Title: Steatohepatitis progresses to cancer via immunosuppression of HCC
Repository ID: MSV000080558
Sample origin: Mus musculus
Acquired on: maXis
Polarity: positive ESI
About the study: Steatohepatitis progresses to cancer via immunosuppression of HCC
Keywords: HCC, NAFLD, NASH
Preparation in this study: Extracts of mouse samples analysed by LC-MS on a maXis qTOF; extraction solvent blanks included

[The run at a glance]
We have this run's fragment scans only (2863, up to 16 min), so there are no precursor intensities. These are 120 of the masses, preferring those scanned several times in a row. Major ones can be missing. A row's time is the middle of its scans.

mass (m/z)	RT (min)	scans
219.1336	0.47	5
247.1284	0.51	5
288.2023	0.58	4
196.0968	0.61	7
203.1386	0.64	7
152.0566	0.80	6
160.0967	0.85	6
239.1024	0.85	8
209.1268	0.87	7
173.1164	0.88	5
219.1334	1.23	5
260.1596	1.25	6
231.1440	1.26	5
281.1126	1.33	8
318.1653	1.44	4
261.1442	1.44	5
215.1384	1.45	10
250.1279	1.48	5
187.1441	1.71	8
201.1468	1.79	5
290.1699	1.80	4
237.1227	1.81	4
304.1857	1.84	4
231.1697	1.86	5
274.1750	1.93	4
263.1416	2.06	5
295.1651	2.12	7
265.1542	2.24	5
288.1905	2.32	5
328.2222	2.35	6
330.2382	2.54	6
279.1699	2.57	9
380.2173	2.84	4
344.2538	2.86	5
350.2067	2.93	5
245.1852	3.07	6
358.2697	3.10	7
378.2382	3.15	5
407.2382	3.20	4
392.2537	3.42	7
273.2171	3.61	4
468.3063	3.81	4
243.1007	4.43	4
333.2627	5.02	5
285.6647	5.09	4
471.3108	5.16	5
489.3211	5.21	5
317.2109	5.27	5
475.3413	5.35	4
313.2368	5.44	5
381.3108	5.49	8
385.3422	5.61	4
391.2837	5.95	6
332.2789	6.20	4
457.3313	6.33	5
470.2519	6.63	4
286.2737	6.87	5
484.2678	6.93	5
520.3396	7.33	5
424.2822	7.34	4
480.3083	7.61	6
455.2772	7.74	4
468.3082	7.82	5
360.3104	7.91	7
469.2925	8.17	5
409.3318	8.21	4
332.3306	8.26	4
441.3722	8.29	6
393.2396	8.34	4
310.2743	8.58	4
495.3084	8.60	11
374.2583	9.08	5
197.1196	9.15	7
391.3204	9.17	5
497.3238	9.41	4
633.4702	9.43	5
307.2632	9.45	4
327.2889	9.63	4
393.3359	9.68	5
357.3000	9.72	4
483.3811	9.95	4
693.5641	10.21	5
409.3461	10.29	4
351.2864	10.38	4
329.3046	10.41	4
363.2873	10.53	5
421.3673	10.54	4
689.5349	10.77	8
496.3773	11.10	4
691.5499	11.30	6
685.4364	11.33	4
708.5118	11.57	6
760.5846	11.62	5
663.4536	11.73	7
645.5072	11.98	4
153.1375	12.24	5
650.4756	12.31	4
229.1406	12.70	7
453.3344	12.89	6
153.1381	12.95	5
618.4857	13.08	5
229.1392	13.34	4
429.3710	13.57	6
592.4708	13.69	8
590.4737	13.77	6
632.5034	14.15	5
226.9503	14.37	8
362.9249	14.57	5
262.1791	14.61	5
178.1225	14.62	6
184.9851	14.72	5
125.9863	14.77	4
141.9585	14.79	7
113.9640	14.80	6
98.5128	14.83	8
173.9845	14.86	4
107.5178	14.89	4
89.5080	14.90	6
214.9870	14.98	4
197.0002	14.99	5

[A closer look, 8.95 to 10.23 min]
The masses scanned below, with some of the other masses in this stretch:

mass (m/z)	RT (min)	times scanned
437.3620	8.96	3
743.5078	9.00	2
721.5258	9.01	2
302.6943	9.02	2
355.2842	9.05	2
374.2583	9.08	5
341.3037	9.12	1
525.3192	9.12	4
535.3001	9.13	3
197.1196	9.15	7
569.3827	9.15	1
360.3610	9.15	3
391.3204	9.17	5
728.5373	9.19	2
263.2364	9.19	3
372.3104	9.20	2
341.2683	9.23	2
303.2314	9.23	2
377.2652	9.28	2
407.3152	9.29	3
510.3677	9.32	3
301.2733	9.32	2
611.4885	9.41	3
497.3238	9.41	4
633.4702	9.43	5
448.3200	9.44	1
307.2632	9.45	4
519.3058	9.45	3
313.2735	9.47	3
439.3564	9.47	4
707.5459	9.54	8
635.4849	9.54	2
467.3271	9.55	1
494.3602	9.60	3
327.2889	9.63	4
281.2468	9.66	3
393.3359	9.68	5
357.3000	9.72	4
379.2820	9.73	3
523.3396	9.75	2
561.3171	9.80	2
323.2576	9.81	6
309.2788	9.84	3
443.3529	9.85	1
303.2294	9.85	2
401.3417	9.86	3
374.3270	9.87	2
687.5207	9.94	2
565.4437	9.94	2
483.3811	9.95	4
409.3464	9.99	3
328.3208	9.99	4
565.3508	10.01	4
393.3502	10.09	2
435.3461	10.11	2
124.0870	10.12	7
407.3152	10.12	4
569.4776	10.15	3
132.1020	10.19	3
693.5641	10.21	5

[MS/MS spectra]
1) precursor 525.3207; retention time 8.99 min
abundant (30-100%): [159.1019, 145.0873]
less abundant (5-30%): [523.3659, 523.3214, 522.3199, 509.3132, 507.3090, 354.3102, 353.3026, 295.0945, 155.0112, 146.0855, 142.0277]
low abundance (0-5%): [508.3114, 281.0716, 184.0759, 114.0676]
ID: Precursor loses H2O to 507.3090. Best ion formula, uncertain: C25H50O9P+. A better scan would help confirm this.

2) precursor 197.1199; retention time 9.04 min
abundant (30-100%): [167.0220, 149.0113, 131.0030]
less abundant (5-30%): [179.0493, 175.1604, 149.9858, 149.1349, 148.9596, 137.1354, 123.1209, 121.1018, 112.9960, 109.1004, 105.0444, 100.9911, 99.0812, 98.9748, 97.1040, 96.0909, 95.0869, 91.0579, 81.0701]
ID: Unassigned.

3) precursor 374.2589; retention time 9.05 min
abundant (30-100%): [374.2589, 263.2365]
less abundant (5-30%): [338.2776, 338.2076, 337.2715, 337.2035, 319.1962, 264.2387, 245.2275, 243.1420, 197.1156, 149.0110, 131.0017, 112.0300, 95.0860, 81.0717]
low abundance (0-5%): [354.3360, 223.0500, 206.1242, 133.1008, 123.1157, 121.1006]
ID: By mass alone: 133.1008 C10H13+, 121.1006 C9H13+, 95.0860 C7H11+.

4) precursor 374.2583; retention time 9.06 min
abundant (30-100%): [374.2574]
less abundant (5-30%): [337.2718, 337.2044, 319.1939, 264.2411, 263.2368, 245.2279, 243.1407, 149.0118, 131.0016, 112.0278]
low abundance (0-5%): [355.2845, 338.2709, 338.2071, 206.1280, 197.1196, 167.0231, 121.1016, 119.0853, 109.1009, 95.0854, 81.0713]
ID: By mass alone: 121.1016 C9H13+, 119.0853 C9H11+, 109.1009 C8H13+, 95.0854 C7H11+.

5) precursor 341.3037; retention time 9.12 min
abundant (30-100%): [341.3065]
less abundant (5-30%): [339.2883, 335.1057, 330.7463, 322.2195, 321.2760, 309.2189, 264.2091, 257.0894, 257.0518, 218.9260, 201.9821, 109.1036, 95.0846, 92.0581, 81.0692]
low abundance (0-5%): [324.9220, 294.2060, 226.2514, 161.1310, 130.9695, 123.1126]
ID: By mass alone: 95.0846 C7H11+, 81.0692 C6H9+.

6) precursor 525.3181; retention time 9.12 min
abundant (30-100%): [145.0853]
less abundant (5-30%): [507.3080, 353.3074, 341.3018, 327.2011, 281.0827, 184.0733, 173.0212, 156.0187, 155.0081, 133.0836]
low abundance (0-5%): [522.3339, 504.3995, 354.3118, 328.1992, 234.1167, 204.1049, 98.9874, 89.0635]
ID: Precursor loses H2O to 507.3080. Best ion formula, uncertain: C25H50O9P+. Class: Glycerophospholipids.

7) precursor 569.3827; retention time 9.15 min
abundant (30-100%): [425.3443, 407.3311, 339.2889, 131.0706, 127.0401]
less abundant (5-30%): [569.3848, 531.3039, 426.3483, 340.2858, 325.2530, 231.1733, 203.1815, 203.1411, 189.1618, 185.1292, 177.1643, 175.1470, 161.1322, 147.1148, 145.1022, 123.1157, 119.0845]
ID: Precursor loses C6H10O5 to 407.3311. Best ion formula, uncertain: C35H53O6+.

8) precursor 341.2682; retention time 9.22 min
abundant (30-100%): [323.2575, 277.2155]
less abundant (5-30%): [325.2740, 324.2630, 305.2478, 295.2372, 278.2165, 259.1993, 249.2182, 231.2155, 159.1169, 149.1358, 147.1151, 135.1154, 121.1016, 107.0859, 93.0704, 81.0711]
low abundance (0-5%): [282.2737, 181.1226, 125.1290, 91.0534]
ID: C20H37O4+; most likely C20H36O4 as [M+H]+. No structure assigned. Class: Fatty Acyls.

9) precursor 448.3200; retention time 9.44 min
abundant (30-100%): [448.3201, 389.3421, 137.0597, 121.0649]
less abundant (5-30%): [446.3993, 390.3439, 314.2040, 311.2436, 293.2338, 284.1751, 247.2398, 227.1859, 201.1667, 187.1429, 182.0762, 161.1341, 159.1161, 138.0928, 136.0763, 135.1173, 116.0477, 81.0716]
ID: Best ion formula, uncertain: C30H42NO2+.

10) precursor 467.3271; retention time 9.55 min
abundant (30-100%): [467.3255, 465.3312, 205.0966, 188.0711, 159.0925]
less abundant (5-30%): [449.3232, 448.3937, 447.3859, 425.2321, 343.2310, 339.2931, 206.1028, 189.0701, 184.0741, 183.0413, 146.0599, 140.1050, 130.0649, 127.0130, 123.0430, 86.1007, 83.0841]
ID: Probably FA 18:2 amide of tryptophan, C29H42N2O3, as [M+H]+. A better scan would help confirm this.

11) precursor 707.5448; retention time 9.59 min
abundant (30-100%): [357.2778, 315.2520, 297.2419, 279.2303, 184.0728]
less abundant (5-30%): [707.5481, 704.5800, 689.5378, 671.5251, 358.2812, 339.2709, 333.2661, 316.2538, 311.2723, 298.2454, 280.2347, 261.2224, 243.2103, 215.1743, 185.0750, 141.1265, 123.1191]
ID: Precursor loses 2 H2O to 671.5251.

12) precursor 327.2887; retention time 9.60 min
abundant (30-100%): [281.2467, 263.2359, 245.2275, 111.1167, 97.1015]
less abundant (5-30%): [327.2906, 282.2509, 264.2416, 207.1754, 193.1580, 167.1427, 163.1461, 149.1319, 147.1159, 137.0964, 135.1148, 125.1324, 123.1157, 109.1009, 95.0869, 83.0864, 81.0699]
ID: Level 3: related to FA 18:1 ethyl ester, with +O (+15.9949 Da). Formula C20H38O3, [M+H]+. The formula is firmer than the structure.

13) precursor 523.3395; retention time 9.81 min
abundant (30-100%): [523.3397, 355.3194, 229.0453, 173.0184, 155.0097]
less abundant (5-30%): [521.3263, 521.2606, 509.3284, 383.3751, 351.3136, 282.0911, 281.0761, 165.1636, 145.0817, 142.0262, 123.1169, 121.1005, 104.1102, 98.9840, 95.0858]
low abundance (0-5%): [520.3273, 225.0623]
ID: Best ion formula, uncertain: C26H52O8P+. Class: Glycerophospholipids.

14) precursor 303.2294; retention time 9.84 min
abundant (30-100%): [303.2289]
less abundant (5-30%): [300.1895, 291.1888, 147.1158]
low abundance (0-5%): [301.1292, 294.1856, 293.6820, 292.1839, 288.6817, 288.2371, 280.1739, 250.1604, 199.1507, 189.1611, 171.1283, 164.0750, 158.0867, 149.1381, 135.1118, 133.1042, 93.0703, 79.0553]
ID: Best ion formula, uncertain: C18H32NaO2+. A better scan would help confirm this.

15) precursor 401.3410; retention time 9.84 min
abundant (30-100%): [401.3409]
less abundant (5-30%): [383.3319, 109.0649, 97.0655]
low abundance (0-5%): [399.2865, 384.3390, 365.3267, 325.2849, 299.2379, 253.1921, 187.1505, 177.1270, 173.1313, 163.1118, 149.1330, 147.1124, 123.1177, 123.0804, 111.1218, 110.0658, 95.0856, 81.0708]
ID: Composition C27H45O2+; not identified further. Class: Steroids and steroid derivatives.
Candidates for C27H44O2 [M+H]+, with the chance of each: 10% 7-alpha-hydroxy-4-cholesten-3-one, CC(C)CCCC(C)C1CCC2C3C(O)CC4=CC(=O)CCC4(C)C3CCC12C; 10% alfacalcidol, C=C1C(=CC=C2CCCC3(C)C2CCC3C(C)CCCC(C)C)CC(O)CC1O; 8% CC(C)CCCC(C)C1(O)CCC2C3CCC4=CC(=O)CCC4(C)C3CCC21C; 7% CC(C)CC(O)CC(C)C1CCC2C3CCC4=CC(=O)CCC4(C)C3CCC12C; 65% something else

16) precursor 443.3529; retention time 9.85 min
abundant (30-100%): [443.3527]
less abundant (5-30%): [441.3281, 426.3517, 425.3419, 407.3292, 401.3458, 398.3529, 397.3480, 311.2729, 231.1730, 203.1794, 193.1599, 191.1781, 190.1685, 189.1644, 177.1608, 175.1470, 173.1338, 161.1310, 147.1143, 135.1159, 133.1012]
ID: Precursor loses H2O to 425.3419, CH2O2 to 397.3480. Best ion formula, uncertain: C29H47O3+.

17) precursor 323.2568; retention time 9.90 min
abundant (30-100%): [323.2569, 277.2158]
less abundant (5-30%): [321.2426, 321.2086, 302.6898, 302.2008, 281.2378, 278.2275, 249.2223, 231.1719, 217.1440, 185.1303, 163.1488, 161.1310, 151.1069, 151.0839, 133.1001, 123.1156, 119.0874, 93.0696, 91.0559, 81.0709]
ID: Composition C20H35O3+; not identified further.

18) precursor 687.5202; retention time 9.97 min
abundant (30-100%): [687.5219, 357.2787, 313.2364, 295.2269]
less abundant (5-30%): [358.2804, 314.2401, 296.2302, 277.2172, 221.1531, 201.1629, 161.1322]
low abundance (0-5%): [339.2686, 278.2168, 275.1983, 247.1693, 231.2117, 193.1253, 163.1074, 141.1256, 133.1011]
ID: Best ion formula, uncertain: C42H71O7+.

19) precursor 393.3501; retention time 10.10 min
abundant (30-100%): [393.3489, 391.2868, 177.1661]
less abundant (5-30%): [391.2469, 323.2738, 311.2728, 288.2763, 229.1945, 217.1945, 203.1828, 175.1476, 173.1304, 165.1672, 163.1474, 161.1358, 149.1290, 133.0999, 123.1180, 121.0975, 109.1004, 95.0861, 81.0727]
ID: Best ion formula, uncertain: C29H45+. May be an in-source fragment.

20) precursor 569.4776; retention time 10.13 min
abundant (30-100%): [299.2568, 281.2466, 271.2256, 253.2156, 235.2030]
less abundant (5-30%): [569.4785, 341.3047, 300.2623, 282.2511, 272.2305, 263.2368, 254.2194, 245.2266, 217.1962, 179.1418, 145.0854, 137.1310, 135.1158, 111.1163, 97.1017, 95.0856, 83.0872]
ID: Best ion formula, uncertain: C34H65O6+.

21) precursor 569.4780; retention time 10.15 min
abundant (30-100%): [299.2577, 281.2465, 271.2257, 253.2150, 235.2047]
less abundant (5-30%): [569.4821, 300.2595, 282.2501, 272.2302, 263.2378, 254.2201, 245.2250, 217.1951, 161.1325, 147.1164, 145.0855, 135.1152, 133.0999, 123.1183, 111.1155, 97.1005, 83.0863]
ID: Best ion formula, uncertain: C34H65O6+.

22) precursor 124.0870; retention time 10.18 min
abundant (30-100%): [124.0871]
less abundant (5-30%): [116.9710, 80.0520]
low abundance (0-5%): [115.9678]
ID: Best ion formula, uncertain: C6H10N3+. A better scan would help confirm this.

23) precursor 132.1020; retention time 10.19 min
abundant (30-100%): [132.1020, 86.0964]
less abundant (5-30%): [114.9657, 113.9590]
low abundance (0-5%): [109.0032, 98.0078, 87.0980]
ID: Precursor loses CH2O2 to 86.0964. Tentatively Leucine, CC(C)CC(N)C(=O)O or a related isomer (C6H13NO2, [M+H]+). Class: Carboxylic acids and derivatives.

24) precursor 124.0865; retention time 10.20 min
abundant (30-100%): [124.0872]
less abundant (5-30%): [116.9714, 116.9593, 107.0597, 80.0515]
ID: Precursor loses NH3 to 107.0597. C6H10N3+; most likely C6H9N3 as [M+H]+. No structure assigned.

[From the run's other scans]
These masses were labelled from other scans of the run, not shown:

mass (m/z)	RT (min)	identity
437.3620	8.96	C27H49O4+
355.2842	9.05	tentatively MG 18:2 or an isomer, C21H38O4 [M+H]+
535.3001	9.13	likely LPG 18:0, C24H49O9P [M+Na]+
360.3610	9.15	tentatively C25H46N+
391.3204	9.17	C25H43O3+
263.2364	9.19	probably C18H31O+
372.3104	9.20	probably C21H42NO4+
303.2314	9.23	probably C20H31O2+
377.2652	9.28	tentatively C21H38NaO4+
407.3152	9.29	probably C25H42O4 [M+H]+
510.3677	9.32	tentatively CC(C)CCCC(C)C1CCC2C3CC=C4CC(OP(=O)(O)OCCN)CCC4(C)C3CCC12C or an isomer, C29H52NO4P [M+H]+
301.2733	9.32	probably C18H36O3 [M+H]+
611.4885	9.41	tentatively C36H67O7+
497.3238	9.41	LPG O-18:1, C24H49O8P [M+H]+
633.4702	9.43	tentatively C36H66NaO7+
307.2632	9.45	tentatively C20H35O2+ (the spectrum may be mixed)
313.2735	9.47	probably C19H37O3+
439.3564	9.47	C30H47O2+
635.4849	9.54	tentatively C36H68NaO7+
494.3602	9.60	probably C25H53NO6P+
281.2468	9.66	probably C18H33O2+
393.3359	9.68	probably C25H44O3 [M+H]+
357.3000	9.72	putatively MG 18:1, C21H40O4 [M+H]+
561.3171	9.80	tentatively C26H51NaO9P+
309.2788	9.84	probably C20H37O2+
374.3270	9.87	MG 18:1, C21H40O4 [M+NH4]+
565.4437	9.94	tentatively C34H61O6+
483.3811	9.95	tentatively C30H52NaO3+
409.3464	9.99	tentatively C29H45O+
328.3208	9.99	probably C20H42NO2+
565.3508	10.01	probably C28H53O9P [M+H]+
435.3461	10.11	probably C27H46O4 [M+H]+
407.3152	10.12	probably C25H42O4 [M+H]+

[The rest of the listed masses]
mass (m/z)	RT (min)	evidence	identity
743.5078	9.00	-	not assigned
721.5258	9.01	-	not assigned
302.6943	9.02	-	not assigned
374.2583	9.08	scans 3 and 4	not assigned
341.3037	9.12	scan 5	not assigned
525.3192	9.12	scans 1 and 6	tentatively C25H50O9P+
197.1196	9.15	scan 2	not assigned
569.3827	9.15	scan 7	tentatively C35H53O6+
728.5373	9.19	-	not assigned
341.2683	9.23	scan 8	probably C20H36O4 [M+H]+
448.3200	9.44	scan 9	tentatively C30H42NO2+
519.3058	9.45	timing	probably [M+Na]+ of the molecule that gives 497.3238 (LPG O-18:1)
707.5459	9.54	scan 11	not assigned
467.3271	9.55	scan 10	likely FA 18:2 amide of tryptophan, C29H42N2O3 [M+H]+
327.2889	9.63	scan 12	probably C20H38O3 [M+H]+
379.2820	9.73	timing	probably [M+Na]+ of the molecule that gives 357.3000 (putatively MG 18:1)
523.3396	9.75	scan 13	tentatively C26H52O8P+
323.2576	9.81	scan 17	C20H35O3+
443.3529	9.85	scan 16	tentatively C29H47O3+
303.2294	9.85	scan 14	tentatively C18H32NaO2+
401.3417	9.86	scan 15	C27H45O2+
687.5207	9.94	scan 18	tentatively C42H71O7+
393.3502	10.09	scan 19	tentatively C29H45+
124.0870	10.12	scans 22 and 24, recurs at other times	probably C6H9N3 [M+H]+ (perhaps background, or a peak's tail)
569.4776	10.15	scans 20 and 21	tentatively C34H65O6+
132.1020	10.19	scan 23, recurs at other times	tentatively Leucine or an isomer, C6H13NO2 [M+H]+ (perhaps background, or a peak's tail)
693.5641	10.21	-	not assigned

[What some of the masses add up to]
- At 9.41 min, 2 masses probably come from one molecule, LPG O-18:1 (C24H49O8P): 497.3238 [M+H]+ and 519.3058 [M+Na]+.
- At 9.72 min, 2 masses probably come from one molecule, putatively MG 18:1 (C21H40O4): 357.3000 [M+H]+ and 379.2820 [M+Na]+.